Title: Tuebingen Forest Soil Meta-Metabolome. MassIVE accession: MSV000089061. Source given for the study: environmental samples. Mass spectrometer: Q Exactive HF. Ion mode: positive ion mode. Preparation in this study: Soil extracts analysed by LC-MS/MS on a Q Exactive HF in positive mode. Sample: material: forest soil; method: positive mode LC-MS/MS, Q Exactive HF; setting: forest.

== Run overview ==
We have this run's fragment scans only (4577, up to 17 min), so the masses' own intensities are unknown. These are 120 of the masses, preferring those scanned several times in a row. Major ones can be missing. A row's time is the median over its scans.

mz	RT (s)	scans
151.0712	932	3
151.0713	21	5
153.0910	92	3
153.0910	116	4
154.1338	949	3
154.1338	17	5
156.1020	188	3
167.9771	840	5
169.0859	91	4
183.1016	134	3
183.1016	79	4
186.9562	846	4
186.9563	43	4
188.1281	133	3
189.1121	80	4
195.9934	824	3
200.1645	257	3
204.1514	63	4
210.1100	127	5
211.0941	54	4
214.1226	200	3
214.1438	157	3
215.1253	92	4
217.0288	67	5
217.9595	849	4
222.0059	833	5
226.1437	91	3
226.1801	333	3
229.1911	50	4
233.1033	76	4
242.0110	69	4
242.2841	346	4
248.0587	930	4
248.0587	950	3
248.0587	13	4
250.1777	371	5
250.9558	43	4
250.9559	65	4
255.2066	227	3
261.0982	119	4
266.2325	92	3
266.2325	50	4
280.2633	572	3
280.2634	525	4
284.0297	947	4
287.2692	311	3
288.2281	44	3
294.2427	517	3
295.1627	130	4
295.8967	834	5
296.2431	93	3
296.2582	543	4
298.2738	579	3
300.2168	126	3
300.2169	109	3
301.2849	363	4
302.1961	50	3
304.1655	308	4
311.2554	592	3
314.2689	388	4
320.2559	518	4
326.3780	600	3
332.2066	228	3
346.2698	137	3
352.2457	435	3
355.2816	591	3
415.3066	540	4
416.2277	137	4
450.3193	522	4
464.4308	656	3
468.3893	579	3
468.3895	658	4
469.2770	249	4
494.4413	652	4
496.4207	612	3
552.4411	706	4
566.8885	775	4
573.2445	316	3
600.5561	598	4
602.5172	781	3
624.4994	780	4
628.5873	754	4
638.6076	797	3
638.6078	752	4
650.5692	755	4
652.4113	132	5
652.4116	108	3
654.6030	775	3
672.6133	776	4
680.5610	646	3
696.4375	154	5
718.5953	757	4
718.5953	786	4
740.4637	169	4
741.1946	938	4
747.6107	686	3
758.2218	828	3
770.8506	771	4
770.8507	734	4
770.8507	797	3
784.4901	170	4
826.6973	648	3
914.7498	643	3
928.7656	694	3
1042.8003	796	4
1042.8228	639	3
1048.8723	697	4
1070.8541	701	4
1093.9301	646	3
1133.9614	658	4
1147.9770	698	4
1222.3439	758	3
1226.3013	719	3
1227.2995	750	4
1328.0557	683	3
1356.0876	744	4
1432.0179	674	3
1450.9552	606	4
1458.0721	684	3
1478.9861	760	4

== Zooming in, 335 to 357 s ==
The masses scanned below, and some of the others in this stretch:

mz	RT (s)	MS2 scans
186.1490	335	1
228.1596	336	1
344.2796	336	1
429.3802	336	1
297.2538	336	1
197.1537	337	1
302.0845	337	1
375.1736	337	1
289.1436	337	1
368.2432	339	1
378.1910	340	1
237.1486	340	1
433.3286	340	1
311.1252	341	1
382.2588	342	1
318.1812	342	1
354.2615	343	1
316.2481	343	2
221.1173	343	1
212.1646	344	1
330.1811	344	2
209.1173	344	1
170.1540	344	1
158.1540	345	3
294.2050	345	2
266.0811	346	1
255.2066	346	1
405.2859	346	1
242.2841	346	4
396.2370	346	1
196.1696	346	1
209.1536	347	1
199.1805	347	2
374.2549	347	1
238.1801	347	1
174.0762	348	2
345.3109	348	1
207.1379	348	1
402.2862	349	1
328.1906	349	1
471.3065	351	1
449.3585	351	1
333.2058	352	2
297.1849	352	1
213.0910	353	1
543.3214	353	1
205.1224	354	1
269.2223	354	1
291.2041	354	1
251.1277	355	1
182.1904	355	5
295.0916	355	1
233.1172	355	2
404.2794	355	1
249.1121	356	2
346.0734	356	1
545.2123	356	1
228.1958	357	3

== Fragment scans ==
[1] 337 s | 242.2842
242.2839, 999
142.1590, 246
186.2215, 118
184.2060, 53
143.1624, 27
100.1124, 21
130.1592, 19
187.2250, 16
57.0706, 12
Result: Tetrabutylammonium, CCCC[N+](CCCC)(CCCC)CCCC; C16H36N, [M]+. No standard was run. Likely class: Organonitrogen compounds.
Structure candidates for C16H36N [M]+, most likely first:
Tetrabutylammonium, CCCC[N+](CCCC)(CCCC)CCCC, p=0.97
something else, p=0.03
Peak assignments:
m/z 57.0706 C4H9+ from *CCCC
m/z 100.1124 C6H14N+ loss of C10H22
m/z 130.1592 C8H20N+ loss of C8H16
m/z 142.1590 C9H20N+ loss of C7H16
m/z 184.2060 C12H26N+ loss of C4H10
m/z 186.2215 C12H28N+ loss of C4H8
m/z 242.2839 C16H36N+ (precursor)

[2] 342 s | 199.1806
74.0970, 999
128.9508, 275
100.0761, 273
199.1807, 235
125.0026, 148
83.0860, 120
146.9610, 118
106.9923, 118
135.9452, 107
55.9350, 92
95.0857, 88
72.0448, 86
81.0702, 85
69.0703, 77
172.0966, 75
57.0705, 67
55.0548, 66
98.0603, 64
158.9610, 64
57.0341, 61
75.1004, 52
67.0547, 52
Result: Likely formula C11H22N2O ([M+H]+, ion C11H23N2O+). Likely class: Organic carbonic acids and derivatives.
Structure candidates for C11H22N2O [M+H]+, most likely first:
3-cyclohexyl-1,1-diethylurea, CCN(CC)C(=O)NC1CCCCC1, p=0.45
something else, p=0.55
Peak assignments:
m/z 55.0548 C4H7+ loss of C7H16N2O
m/z 57.0341 C3H5O+ loss of C8H18N2
m/z 57.0705 C4H9+ loss of C7H14N2O
m/z 67.0547 C5H7+ loss of C6H16N2O
m/z 69.0703 C5H9+ loss of C6H14N2O
m/z 72.0448 C3H6NO+ loss of C8H17N
m/z 74.0970 C4H12N+ loss of C7H11NO
m/z 81.0702 C6H9+ loss of C5H14N2O
m/z 83.0860 C6H11+ loss of C5H12N2O
m/z 95.0857 C7H11+ loss of C4H12N2O
m/z 98.0603 C5H8NO+ loss of C6H15N
m/z 100.0761 C5H10NO+ loss of C6H13N
m/z 199.1807 C11H23N2O+ (precursor)

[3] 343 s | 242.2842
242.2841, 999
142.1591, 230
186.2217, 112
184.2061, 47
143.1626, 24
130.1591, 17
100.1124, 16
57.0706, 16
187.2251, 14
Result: Tetrabutylammonium, CCCC[N+](CCCC)(CCCC)CCCC; C16H36N, [M]+. No standard was run. Likely class: Organonitrogen compounds.
Structure candidates for C16H36N [M]+, most likely first:
Tetrabutylammonium, CCCC[N+](CCCC)(CCCC)CCCC, p=0.96
something else, p=0.04
Peak assignments:
m/z 57.0706 C4H9+ from *CCCC
m/z 100.1124 C6H14N+ loss of C10H22
m/z 130.1591 C8H20N+ loss of C8H16
m/z 142.1591 C9H20N+ loss of C7H16
m/z 184.2061 C12H26N+ loss of C4H10
m/z 186.2217 C12H28N+ loss of C4H8
m/z 242.2841 C16H36N+ (precursor)

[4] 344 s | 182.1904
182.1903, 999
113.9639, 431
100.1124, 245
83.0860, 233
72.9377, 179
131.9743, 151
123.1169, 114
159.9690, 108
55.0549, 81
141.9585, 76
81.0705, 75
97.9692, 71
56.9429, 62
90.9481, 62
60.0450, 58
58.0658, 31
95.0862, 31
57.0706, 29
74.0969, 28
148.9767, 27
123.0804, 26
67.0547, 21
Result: Ion formula probably C12H24N+.

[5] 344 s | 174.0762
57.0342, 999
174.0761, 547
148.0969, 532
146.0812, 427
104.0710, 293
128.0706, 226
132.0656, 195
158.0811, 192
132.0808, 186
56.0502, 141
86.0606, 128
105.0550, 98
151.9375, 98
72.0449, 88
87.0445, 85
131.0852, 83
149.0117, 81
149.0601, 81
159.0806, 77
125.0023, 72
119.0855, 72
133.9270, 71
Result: Composition C7H12NO4+; not identified further.
Peak assignments:
m/z 56.0502 C3H6N+ loss of C4H6O4
m/z 57.0342 C3H5O+ loss of C4H7NO3
m/z 72.0449 C3H6NO+ loss of C4H6O3
m/z 86.0606 C4H8NO+ loss of C3H4O3
m/z 87.0445 C4H7O2+ loss of C3H5NO2
m/z 104.0710 C4H10NO2+ loss of C3H2O2
m/z 105.0550 C4H9O3+ loss of C3H3NO
m/z 128.0706 C6H10NO2+ loss of CH2O2
m/z 132.0656 C5H10NO3+ loss of C2H2O
m/z 146.0812 C6H12NO3+ loss of CO
m/z 174.0761 C7H12NO4+ (precursor)

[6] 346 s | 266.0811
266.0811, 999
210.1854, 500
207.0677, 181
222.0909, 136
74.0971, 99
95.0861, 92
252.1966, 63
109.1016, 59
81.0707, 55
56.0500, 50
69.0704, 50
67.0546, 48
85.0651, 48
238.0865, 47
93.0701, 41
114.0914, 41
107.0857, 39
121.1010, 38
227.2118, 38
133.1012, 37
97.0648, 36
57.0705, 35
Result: Mass differences fit CO2 to 222.0909. By mass alone: 114.0914 C6H12NO+, 109.1016 C8H13+, 97.0648 C6H9O+, 95.0861 C7H11+, 93.0701 C7H9+, 85.0651 C5H9O+, 74.0971 C4H12N+, 69.0704 C5H9+, 67.0546 C5H7+, 57.0705 C4H9+, 56.0500 C3H6N+. Formula: undetermined. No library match.

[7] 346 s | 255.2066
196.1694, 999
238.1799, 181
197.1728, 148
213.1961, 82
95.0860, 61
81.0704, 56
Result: Composition C14H27N2O2+; not identified further.
Peak assignments:
m/z 81.0704 C6H9+ loss of C8H18N2O2
m/z 95.0860 C7H11+ loss of C7H16N2O2
m/z 196.1694 C12H22NO+ loss of C2H5NO
m/z 213.1961 C12H25N2O+ loss of C2H2O

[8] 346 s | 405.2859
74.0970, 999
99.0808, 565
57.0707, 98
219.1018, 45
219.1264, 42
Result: By mass alone: 99.0808 C6H11O+, 74.0970 C4H12N+. Tentative formulas, best first: C22H37N4O3+ 0.46. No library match.

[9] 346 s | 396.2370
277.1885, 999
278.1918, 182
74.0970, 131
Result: Ion formula probably C21H34NO6+. This scan alone may not settle the call.

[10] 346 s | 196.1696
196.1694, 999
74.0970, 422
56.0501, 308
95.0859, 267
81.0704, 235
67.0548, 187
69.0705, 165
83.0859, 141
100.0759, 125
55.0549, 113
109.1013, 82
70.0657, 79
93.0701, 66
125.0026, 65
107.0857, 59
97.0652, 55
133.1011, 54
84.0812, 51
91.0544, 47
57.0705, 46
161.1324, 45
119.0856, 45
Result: Composition C12H22NO+; not identified further.
Peak assignments:
m/z 55.0549 C4H7+ loss of C8H15NO
m/z 56.0501 C3H6N+ loss of C9H16O
m/z 57.0705 C4H9+ loss of C8H13NO
m/z 67.0548 C5H7+ loss of C7H15NO
m/z 69.0705 C5H9+ loss of C7H13NO
m/z 70.0657 C4H8N+ loss of C8H14O
m/z 74.0970 C4H12N+ loss of C8H10O
m/z 81.0704 C6H9+ loss of C6H13NO
m/z 83.0859 C6H11+ loss of C6H11NO
m/z 84.0812 C5H10N+ loss of C7H12O
m/z 91.0544 C7H7+
m/z 93.0701 C7H9+ loss of C5H13NO
m/z 95.0859 C7H11+ loss of C5H11NO
m/z 97.0652 C6H9O+ loss of C6H13N
m/z 100.0759 C5H10NO+ loss of C7H12
m/z 107.0857 C8H11+ loss of C4H11NO
m/z 109.1013 C8H13+ loss of C4H9NO
m/z 119.0856 C9H11+
m/z 133.1011 C10H13+
m/z 161.1324 C12H17+ loss of H2O + NH3
m/z 196.1694 C12H22NO+ (precursor)

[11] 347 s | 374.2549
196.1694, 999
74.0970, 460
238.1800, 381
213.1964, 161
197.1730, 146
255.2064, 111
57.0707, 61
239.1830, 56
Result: By mass alone: 74.0970 C4H12N+. Formula: undetermined. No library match.

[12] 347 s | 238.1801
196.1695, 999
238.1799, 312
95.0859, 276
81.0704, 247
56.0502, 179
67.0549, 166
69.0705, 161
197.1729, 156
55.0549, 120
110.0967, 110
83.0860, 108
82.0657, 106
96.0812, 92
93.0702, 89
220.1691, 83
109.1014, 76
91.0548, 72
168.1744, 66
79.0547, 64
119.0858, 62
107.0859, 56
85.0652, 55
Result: Composition C14H24NO2+; not identified further.
Peak assignments:
m/z 55.0549 C4H7+ loss of C10H17NO2
m/z 56.0502 C3H6N+ loss of C11H18O2
m/z 67.0549 C5H7+ loss of C9H17NO2
m/z 69.0705 C5H9+ loss of C9H15NO2
m/z 79.0547 C6H7+ loss of C8H17NO2
m/z 81.0704 C6H9+ loss of C8H15NO2
m/z 82.0657 C5H8N+ loss of C9H16O2
m/z 83.0860 C6H11+ loss of C8H13NO2
m/z 85.0652 C5H9O+ loss of C9H15NO
m/z 91.0548 C7H7+ loss of C7H17NO2
m/z 93.0702 C7H9+ loss of C7H15NO2
m/z 95.0859 C7H11+ loss of C7H13NO2
m/z 96.0812 C6H10N+ loss of C8H14O2
m/z 107.0859 C8H11+ loss of C6H13NO2
m/z 109.1014 C8H13+ loss of C6H11NO2
m/z 110.0967 C7H12N+ loss of C7H12O2
m/z 119.0858 C9H11+ loss of C5H13NO2
m/z 168.1744 C11H22N+ loss of C3H2O2
m/z 196.1695 C12H22NO+ loss of C2H2O
m/z 238.1799 C14H24NO2+ (precursor)

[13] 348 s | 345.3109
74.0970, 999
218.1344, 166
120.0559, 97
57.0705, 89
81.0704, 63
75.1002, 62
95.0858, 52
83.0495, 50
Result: Ion formula probably C19H41N2O3+. Another ion of the same compound would help confirm this.
Peak assignments:
m/z 57.0705 C4H9+
m/z 74.0970 C4H12N+
m/z 81.0704 C6H9+
m/z 83.0495 C5H7O+
m/z 95.0858 C7H11+

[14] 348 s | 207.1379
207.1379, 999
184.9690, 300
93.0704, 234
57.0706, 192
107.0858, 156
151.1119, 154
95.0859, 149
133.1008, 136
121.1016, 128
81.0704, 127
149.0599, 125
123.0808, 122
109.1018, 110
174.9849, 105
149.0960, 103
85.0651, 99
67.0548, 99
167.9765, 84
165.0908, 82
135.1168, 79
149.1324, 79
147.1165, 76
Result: Composition C13H19O2+; not identified further.
Peak assignments:
m/z 57.0706 C4H9+ loss of C9H10O2
m/z 67.0548 C5H7+ loss of C8H12O2
m/z 81.0704 C6H9+ loss of C7H10O2
m/z 85.0651 C5H9O+ loss of C8H10O
m/z 93.0704 C7H9+ loss of C6H10O2
m/z 95.0859 C7H11+ loss of C6H8O2
m/z 107.0858 C8H11+ loss of C5H8O2
m/z 109.1018 C8H13+ loss of C5H6O2
m/z 121.1016 C9H13+ loss of C4H6O2
m/z 123.0808 C8H11O+ loss of C5H8O
m/z 133.1008 C10H13+ loss of C3H6O2
m/z 135.1168 C10H15+ loss of C3H4O2
m/z 147.1165 C11H15+ loss of C2H4O2
m/z 149.0599 C9H9O2+ loss of C4H10
m/z 149.0960 C10H13O+ loss of C3H6O
m/z 149.1324 C11H17+ loss of C2H2O2
m/z 151.1119 C10H15O+ loss of C3H4O
m/z 165.0908 C10H13O2+ loss of C3H6
m/z 207.1379 C13H19O2+ (precursor)

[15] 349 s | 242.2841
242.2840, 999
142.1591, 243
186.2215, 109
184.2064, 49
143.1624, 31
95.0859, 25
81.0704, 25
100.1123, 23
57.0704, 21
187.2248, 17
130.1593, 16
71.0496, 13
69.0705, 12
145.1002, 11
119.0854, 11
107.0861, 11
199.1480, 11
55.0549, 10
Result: Tetrabutylammonium, CCCC[N+](CCCC)(CCCC)CCCC; C16H36N, [M]+. No standard was run.
Structure candidates for C16H36N [M]+, most likely first:
Tetrabutylammonium, CCCC[N+](CCCC)(CCCC)CCCC, p=0.91
something else, p=0.09
Peak assignments:
m/z 55.0549 C4H7+
m/z 57.0704 C4H9+ from *CCCC
m/z 69.0705 C5H9+
m/z 100.1123 C6H14N+ loss of C10H22
m/z 130.1593 C8H20N+ loss of C8H16
m/z 142.1591 C9H20N+ loss of C7H16
m/z 184.2064 C12H26N+ loss of C4H10
m/z 186.2215 C12H28N+ loss of C4H8
m/z 242.2840 C16H36N+ (precursor)

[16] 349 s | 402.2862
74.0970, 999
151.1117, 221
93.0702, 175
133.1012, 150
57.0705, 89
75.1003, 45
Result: By mass alone: 133.1012 C10H13+, 93.0702 C7H9+, 74.0970 C4H12N+, 57.0705 C4H9+. Formula: undetermined. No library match.

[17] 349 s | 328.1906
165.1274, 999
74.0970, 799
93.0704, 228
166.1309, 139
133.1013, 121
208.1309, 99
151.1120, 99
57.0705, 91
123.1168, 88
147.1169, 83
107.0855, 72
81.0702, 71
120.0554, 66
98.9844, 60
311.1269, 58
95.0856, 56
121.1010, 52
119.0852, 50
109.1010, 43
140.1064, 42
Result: Ion formula probably C20H26NO3+.
Peak assignments:
m/z 57.0705 C4H9+
m/z 74.0970 C4H12N+
m/z 81.0702 C6H9+
m/z 93.0704 C7H9+
m/z 95.0856 C7H11+
m/z 107.0855 C8H11+
m/z 109.1010 C8H13+
m/z 119.0852 C9H11+
m/z 121.1010 C9H13+
m/z 123.1168 C9H15+
m/z 133.1013 C10H13+ loss of C10H13NO3
m/z 147.1169 C11H15+ loss of C9H11NO3
m/z 151.1120 C10H15O+ loss of C10H11NO2
m/z 165.1274 C11H17O+ loss of C9H9NO2

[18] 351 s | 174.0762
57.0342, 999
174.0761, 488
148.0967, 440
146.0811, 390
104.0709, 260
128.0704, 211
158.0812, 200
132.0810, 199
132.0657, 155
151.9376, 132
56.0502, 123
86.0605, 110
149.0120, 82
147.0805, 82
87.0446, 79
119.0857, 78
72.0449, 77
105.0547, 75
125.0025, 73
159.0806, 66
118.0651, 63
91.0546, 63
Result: Composition C7H12NO4+; not identified further.
Peak assignments:
m/z 56.0502 C3H6N+ loss of C4H6O4
m/z 57.0342 C3H5O+ loss of C4H7NO3
m/z 72.0449 C3H6NO+ loss of C4H6O3
m/z 86.0605 C4H8NO+ loss of C3H4O3
m/z 87.0446 C4H7O2+ loss of C3H5NO2
m/z 104.0709 C4H10NO2+ loss of C3H2O2
m/z 105.0547 C4H9O3+ loss of C3H3NO
m/z 128.0704 C6H10NO2+ loss of CH2O2
m/z 132.0657 C5H10NO3+ loss of C2H2O
m/z 146.0811 C6H12NO3+ loss of CO
m/z 174.0761 C7H12NO4+ (precursor)

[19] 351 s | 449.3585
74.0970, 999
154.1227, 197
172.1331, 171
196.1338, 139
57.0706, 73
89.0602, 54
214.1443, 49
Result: By mass alone: 154.1227 C9H16NO+, 89.0602 C4H9O2+, 74.0970 C4H12N+. Tentative formulas, best first: C23H49N2O6+ 0.27. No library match.

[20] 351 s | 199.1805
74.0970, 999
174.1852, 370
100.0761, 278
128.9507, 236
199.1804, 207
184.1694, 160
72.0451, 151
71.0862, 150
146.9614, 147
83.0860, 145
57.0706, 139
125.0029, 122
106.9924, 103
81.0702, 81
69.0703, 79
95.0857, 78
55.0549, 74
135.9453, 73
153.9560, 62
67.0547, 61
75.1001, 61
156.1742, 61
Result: Likely formula C11H22N2O ([M+H]+, ion C11H23N2O+). Likely class: Organic carbonic acids and derivatives.
Structure candidates for C11H22N2O [M+H]+, most likely first:
3-cyclohexyl-1,1-diethylurea, CCN(CC)C(=O)NC1CCCCC1, p=0.45
something else, p=0.55
Peak assignments:
m/z 55.0549 C4H7+ loss of C7H16N2O
m/z 57.0706 C4H9+ loss of C7H14N2O
m/z 67.0547 C5H7+ loss of C6H16N2O
m/z 69.0703 C5H9+ loss of C6H14N2O
m/z 71.0862 C5H11+ loss of C6H12N2O
m/z 72.0451 C3H6NO+ loss of C8H17N
m/z 74.0970 C4H12N+ loss of C7H11NO
m/z 81.0702 C6H9+ loss of C5H14N2O
m/z 83.0860 C6H11+ loss of C5H12N2O
m/z 95.0857 C7H11+ loss of C4H12N2O
m/z 100.0761 C5H10NO+ loss of C6H13N
m/z 156.1742 C10H22N+ loss of HNCO
m/z 199.1804 C11H23N2O+ (precursor)

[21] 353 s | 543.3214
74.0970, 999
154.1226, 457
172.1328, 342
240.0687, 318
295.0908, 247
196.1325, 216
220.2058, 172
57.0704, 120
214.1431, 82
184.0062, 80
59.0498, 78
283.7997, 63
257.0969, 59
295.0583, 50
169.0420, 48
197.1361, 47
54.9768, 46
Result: By mass alone: 74.0970 C4H12N+, 59.0498 C3H7O+, 57.0704 C4H9+. Formula: undetermined. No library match.

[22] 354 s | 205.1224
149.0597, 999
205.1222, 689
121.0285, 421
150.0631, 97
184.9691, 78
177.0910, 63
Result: Composition C13H17O2+; not identified further. May be an in-source fragment.
Peak assignments:
m/z 121.0285 C7H5O2+ loss of C6H12
m/z 149.0597 C9H9O2+ loss of C4H8
m/z 177.0910 C11H13O2+ loss of C2H4
m/z 205.1222 C13H17O2+ (precursor)

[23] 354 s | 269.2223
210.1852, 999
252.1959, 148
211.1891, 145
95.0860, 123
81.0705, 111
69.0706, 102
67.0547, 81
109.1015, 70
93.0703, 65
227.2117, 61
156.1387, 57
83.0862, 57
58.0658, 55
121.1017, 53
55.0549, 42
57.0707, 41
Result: Ion formula probably C15H29N2O2+.
Peak assignments:
m/z 55.0549 C4H7+
m/z 57.0707 C4H9+
m/z 58.0658 C3H8N+
m/z 67.0547 C5H7+
m/z 69.0706 C5H9+
m/z 81.0705 C6H9+ loss of C9H20N2O2
m/z 83.0862 C6H11+ loss of C9H18N2O2
m/z 93.0703 C7H9+ loss of C8H20N2O2
m/z 95.0860 C7H11+ loss of C8H18N2O2
m/z 109.1015 C8H13+ loss of C7H16N2O2
m/z 121.1017 C9H13+ loss of C6H16N2O2
m/z 156.1387 C9H18NO+ loss of C6H11NO
m/z 210.1852 C13H24NO+ loss of C2H5NO
m/z 227.2117 C13H27N2O+ loss of C2H2O
m/z 252.1959 C15H26NO2+ loss of NH3

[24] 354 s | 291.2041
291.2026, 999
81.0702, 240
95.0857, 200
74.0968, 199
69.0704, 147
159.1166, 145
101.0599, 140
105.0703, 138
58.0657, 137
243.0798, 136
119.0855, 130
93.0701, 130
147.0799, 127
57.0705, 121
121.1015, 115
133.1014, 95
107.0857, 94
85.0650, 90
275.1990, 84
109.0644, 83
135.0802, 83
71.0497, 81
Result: By mass alone: 121.1015 C9H13+, 107.0857 C8H11+, 101.0599 C5H9O2+, 95.0857 C7H11+, 93.0701 C7H9+, 85.0650 C5H9O+, 81.0702 C6H9+, 74.0968 C4H12N+, 71.0497 C4H7O+, 69.0704 C5H9+, 58.0657 C3H8N+, 57.0705 C4H9+. Formula: undetermined. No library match.

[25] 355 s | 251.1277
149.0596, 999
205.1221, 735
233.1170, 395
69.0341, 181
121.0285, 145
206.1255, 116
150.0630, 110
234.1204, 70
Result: Likely formula C14H18O4 ([M+H]+, ion C14H19O4+). Likely class: Organooxygen compounds.
Structure candidates for C14H18O4 [M+H]+, most likely first:
5-(4-ethoxyphenyl)-3-methyl-5-oxopentanoic acid, CCOc1ccc(C(=O)CC(C)CC(=O)O)cc1, p=0.22
6-(4-ethoxyphenyl)-6-oxohexanoic acid, CCOc1ccc(C(=O)CCCCC(=O)O)cc1, p=0.17
something else, p=0.61
Peak assignments:
m/z 69.0341 C4H5O+ loss of C10H14O3
m/z 121.0285 C7H5O2+ loss of C7H14O2
m/z 149.0596 C9H9O2+ loss of C5H10O2
m/z 205.1221 C13H17O2+ loss of CH2O2
m/z 233.1170 C14H17O3+ loss of H2O

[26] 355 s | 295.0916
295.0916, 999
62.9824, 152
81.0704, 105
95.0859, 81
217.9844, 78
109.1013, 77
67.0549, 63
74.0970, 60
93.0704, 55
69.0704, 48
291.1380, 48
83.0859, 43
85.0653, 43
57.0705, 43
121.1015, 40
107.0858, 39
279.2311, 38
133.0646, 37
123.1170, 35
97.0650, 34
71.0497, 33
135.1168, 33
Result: Comes out with scan 25, and the two masses fit one molecule, C14H18O4, as [M+H]+ there and [M+2Na-H]+ here. Without that clue: By mass alone: 109.1013 C8H13+, 107.0858 C8H11+, 97.0650 C6H9O+, 95.0859 C7H11+, 93.0704 C7H9+, 85.0653 C5H9O+, 83.0859 C6H11+, 81.0704 C6H9+, 74.0970 C4H12N+, 71.0497 C4H7O+, 69.0704 C5H9+, 67.0549 C5H7+, 57.0705 C4H9+. Formula: undetermined. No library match.

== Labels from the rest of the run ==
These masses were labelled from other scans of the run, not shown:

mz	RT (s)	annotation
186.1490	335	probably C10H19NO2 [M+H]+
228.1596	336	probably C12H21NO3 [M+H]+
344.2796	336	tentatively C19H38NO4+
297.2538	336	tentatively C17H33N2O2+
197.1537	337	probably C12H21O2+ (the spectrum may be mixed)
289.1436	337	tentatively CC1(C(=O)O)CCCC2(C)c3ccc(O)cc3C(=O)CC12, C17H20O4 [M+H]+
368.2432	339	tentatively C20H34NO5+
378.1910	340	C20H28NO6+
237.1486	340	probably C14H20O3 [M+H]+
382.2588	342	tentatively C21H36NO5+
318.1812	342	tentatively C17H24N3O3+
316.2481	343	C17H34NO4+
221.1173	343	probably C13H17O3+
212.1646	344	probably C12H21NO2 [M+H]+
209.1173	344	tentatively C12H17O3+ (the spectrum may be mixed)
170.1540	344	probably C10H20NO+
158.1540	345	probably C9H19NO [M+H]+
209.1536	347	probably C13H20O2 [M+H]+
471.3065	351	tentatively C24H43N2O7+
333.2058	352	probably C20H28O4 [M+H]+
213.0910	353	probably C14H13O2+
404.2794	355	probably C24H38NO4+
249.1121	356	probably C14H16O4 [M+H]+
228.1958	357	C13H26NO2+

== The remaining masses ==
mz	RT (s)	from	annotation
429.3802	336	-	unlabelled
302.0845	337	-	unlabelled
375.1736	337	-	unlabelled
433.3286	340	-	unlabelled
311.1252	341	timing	probably [M+Na]+ of the molecule that gives 289.1436 (tentatively CC1(C(=O)O)CCCC2(C)c3ccc(O)cc3C(=O)CC12)
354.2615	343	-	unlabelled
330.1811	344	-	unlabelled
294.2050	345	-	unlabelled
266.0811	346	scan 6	unlabelled
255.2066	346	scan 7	C14H27N2O2+
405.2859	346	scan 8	unlabelled
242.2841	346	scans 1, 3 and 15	Tetrabutylammonium, C16H36N [M]+, usually a lab contaminant
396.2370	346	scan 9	tentatively C21H34NO6+
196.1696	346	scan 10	C12H22NO+
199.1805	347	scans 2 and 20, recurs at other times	probably C11H22N2O [M+H]+ (perhaps background, or a peak's tail)
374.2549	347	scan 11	unlabelled
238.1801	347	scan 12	C14H24NO2+
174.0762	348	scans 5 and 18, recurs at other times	C7H12NO4+ (perhaps background, or a peak's tail)
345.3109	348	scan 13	tentatively C19H41N2O3+
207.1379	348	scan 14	C13H19O2+
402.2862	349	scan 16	unlabelled
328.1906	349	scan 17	tentatively C20H26NO3+
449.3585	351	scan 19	unlabelled
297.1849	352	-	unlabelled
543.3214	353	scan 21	unlabelled
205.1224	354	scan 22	C13H17O2+
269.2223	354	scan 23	tentatively C15H29N2O2+
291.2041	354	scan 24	unlabelled
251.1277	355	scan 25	probably C14H18O4 [M+H]+
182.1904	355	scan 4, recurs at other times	tentatively C12H24N+ (perhaps background, or a peak's tail)
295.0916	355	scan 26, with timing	probably [M+2Na-H]+ of the molecule that gives 251.1277 (C14H18O4)
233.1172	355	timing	probably [M+H-H2O]+ of the molecule that gives 251.1277 (C14H18O4)
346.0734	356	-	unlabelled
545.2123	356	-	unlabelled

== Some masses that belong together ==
- At 337 s, 2 masses probably come from one molecule, tentatively CC1(C(=O)O)CCCC2(C)c3ccc(O)cc3C(=O)CC12 (C17H20O4): 289.1436 [M+H]+ and 311.1252 [M+Na]+.
- At 355 s, 3 masses probably come from one molecule, C14H18O4: 251.1277 [M+H]+, 233.1172 [M+H-H2O]+ and 295.0916 [M+2Na-H]+.